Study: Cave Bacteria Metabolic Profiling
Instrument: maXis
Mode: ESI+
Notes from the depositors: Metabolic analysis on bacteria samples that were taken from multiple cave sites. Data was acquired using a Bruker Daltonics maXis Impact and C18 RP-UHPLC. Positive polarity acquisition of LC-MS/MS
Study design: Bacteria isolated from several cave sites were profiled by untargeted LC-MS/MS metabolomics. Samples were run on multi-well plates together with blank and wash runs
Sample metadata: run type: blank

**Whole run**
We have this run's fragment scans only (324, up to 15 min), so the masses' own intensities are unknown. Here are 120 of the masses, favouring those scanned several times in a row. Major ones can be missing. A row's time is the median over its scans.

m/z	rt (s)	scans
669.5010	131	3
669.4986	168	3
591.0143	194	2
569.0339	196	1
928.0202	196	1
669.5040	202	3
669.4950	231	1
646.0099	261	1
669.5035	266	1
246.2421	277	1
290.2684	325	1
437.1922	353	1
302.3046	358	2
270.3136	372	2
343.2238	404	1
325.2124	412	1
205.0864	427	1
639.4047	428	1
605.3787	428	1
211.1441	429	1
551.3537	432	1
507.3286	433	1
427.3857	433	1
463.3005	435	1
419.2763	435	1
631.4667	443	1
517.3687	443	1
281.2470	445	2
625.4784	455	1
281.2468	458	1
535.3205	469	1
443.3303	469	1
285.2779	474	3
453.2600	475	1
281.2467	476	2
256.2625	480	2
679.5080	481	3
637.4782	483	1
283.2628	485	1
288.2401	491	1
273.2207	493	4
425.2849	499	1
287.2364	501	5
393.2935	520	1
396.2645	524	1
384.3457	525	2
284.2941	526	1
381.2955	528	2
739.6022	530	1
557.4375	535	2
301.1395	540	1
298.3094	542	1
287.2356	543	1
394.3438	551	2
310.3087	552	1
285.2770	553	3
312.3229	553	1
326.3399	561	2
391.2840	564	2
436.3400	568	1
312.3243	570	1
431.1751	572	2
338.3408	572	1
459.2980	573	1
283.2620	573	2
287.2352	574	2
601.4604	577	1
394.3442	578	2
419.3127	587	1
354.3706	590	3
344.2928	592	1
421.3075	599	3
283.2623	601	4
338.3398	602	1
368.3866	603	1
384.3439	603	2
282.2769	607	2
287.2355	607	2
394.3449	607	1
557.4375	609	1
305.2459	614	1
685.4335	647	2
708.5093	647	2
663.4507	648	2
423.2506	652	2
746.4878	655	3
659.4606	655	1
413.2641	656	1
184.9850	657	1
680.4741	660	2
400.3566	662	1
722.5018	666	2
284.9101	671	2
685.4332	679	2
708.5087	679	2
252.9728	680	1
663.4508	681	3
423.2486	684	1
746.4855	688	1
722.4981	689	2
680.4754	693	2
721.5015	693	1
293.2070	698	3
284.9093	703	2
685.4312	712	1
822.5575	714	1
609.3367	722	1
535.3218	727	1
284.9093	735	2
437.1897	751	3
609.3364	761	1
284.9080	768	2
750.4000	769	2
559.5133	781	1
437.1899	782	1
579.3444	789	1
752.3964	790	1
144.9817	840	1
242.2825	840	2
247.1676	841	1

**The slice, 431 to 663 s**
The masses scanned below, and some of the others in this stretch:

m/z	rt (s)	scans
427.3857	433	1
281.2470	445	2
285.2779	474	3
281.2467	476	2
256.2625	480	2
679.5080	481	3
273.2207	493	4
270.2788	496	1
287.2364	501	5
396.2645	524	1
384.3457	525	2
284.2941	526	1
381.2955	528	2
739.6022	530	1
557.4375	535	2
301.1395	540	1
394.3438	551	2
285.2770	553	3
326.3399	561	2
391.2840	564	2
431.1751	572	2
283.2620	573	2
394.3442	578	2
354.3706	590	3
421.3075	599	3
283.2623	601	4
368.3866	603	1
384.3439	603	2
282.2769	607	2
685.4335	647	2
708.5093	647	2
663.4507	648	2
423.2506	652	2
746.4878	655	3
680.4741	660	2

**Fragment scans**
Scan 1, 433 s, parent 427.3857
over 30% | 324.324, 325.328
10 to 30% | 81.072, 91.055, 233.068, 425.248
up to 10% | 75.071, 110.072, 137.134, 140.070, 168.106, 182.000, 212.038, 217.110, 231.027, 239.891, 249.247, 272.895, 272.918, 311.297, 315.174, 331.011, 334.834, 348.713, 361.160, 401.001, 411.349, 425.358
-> Small ions: 137.134 C10H17+, 81.072 C6H9+. No confident formula. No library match.

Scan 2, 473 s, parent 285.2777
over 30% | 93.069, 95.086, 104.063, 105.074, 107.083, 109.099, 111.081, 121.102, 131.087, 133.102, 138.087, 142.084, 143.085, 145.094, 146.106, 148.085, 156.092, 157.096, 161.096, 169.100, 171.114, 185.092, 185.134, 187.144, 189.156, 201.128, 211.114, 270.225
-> Ion formula probably C18H37O2+. A better scan would help confirm this.

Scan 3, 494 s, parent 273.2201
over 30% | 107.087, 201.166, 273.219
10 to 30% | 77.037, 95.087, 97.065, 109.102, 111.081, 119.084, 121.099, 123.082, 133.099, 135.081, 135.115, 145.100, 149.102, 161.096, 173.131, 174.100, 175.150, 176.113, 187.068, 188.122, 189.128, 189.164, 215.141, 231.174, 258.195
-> Ion formula probably C19H29O+.
Peak assignments: m/z 273.219 C19H29O+ (precursor) | m/z 231.174 C16H23O+ | m/z 215.141 C15H19O+ | m/z 201.166 C15H21+ | m/z 189.164 C14H21+ | m/z 189.128 C13H17O+ | m/z 173.131 C13H17+ | m/z 161.096 C11H13O+ | m/z 145.100 C11H13+ | m/z 135.115 C10H15+ | m/z 135.081 C9H11O+ | m/z 133.099 C10H13+ | m/z 123.082 C8H11O+ | m/z 119.084 C9H11+ | m/z 111.081 C7H11O+ | m/z 109.102 C8H13+ | m/z 107.087 C8H11+ | m/z 97.065 C6H9O+ | m/z 95.087 C7H11+ | m/z 77.037 C6H5+

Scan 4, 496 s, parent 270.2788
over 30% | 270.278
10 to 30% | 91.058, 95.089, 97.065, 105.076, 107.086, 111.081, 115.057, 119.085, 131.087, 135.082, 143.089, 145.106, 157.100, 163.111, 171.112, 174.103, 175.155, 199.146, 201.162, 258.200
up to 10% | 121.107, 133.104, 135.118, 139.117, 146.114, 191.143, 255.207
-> The ion is C17H36NO+. A better scan would help confirm this. Much of the strong signal is not assigned to this ion.

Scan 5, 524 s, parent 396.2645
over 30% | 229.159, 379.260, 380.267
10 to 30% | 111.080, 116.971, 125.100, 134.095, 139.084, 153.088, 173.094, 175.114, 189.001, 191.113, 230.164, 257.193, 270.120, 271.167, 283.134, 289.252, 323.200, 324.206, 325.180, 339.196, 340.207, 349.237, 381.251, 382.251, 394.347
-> Ranked ion formulas (unconfirmed): C24H34N3O2+, score 0.37. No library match.

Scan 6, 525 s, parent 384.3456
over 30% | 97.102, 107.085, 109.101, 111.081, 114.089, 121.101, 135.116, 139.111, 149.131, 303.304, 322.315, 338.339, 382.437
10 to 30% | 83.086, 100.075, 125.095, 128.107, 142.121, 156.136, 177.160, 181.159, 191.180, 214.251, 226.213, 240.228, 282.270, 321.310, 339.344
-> Ion C23H46NO3+, likely [M+H]+ of C23H45NO3; structure open.
Possible structures for C23H45NO3 [M+H]+ (probability): 23-amino-23-oxotricosanoic acid, NC(=O)CCCCCCCCCCCCCCCCCCCCCC(=O)O 0.10 | other 0.90
Peak assignments: m/z 338.339 C22H44NO+ | m/z 303.304 C22H39+ | m/z 214.251 C14H32N+ | m/z 191.180 C14H23+ | m/z 181.159 C12H21O+ | m/z 149.131 C11H17+ | m/z 142.121 C8H16NO+ | m/z 139.111 C9H15O+ | m/z 135.116 C10H15+ | m/z 128.107 C7H14NO+ | m/z 125.095 C8H13O+ | m/z 121.101 C9H13+ | m/z 111.081 C7H11O+ | m/z 109.101 C8H13+ | m/z 107.085 C8H11+ | m/z 100.075 C5H10NO+ | m/z 97.102 C7H13+ | m/z 83.086 C6H11+

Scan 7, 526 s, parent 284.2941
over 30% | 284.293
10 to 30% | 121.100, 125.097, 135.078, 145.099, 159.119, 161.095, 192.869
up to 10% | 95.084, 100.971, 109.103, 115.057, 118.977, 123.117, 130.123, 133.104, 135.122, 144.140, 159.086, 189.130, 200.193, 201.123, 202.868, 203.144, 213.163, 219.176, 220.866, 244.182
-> Ion formula probably C18H38NO+.

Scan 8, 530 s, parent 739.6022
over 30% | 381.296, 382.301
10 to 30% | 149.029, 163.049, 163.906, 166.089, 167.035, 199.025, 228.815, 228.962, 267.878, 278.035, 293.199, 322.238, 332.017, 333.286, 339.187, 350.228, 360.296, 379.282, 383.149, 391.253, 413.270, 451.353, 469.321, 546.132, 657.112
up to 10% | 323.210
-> Ion formula probably C42H84NaO8+. A better scan would help confirm this. Much of the strong signal is not assigned to this ion.

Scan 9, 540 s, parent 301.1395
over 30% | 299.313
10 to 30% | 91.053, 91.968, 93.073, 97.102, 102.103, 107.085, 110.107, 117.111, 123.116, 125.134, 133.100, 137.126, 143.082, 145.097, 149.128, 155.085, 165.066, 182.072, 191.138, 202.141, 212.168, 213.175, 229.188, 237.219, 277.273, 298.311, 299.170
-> Ion formula probably C16H22NaO4+. Another ion of the same compound would help confirm this. Much of the strong signal is not assigned to this ion.

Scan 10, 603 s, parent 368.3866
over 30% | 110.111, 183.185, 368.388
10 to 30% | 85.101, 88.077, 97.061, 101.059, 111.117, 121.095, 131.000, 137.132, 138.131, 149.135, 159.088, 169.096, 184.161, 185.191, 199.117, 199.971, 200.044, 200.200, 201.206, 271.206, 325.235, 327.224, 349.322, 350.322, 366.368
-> Small ions: 88.077 C4H10NO+, 85.101 C6H13+. No confident formula. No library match.

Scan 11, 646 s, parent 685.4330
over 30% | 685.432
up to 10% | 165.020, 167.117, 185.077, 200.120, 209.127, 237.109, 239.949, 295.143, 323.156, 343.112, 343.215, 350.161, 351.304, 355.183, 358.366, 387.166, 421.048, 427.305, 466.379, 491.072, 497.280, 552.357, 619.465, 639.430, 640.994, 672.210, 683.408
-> Ion formula probably C42H63NaO4P+. Another ion of the same compound would help confirm this.

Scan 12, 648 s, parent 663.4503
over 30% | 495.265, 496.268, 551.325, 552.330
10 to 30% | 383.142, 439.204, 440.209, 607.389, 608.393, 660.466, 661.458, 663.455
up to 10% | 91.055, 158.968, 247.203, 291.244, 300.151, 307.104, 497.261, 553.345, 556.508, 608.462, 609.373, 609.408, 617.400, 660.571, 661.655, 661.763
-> [M+H]+ of C42H63O4P, probably Tris(2,4-di-tert-butylphenyl)phosphate, CC(C)(C)c1ccc(OP(=O)(Oc2ccc(C(C)(C)C)cc2C(C)(C)C)Oc2ccc(C(C)(C)C)cc2C(C)(C)C)c(C(C)(C)C)c1.
Possible structures for C42H63O4P [M+H]+ (probability): Tris(2,4-di-tert-butylphenyl)phosphate, CC(C)(C)c1ccc(OP(=O)(Oc2ccc(C(C)(C)C)cc2C(C)(C)C)Oc2ccc(C(C)(C)C)cc2C(C)(C)C)c(C(C)(C)C)c1 0.77 | other 0.23
Peak assignments: m/z 663.455 C42H64O4P+ (precursor) | m/z 609.408 C38H58O4P+ | m/z 607.389 C38H56O4P+ | m/z 553.345 C34H50O4P+ | m/z 551.325 C34H48O4P+ | m/z 495.265 C30H40O4P+ | m/z 439.204 C26H32O4P+ | m/z 383.142 C22H24O4P+ | m/z 247.203 C17H27O+ | m/z 91.055 C7H7+

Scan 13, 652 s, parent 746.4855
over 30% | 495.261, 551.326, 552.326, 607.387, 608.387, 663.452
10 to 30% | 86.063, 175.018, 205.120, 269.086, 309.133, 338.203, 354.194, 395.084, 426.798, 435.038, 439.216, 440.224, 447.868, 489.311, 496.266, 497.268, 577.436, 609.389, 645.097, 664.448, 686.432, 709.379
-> Ranked ion formulas (unconfirmed): C42H68NO10+, score 0.13. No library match.

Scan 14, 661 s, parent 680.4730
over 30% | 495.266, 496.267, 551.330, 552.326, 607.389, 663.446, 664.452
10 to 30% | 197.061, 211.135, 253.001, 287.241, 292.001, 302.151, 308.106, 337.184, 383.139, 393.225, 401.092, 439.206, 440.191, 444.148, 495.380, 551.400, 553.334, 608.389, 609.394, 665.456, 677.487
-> Ion formula probably C42H67NO4P+.
Peak assignments: m/z 664.452 C41H63NO4P+ | m/z 608.389 C37H55NO4P+ | m/z 607.389 C38H56O4P+ | m/z 552.326 C33H47NO4P+ | m/z 551.330 C34H48O4P+ | m/z 495.266 C30H40O4P+ | m/z 439.206 C26H32O4P+ | m/z 383.139 C22H24O4P+

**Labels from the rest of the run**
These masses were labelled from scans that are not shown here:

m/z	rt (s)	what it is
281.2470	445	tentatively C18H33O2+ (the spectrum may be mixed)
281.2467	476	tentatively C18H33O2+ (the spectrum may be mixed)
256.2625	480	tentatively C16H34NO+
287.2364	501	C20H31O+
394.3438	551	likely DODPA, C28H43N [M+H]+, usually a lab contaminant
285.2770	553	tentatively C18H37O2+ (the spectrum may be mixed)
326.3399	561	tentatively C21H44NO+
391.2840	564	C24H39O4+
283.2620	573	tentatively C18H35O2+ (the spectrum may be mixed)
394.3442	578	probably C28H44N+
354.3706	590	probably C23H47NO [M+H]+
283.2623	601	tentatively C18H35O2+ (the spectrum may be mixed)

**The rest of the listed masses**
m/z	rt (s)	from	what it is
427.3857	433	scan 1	unknown
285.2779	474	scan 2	tentatively C18H37O2+
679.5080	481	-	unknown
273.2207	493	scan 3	tentatively C19H29O+
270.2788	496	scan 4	probably C17H36NO+ (the spectrum may be mixed)
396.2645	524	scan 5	unknown
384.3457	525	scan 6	probably C23H45NO3 [M+H]+
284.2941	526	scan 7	tentatively C18H38NO+
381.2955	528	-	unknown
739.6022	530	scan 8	tentatively C42H84NaO8+ (the spectrum may be mixed)
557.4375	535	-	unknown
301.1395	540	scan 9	tentatively C16H22NaO4+ (the spectrum may be mixed)
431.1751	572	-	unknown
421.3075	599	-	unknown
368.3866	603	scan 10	unknown
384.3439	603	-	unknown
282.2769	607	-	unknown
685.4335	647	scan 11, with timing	probably [M+Na]+ of the molecule that gives 663.4507 (likely Tris(2,4-di-tert-butylphenyl)phosphate), usually a lab contaminant
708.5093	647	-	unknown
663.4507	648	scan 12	likely Tris(2,4-di-tert-butylphenyl)phosphate, C42H63O4P [M+H]+, usually a lab contaminant
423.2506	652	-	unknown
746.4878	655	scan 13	unknown
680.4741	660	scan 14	tentatively C42H67NO4P+

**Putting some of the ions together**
- At 648 s, 2 masses probably come from one molecule, likely Tris(2,4-di-tert-butylphenyl)phosphate (C42H63O4P), usually a lab contaminant: 663.4507 [M+H]+ and 685.4335 [M+Na]+.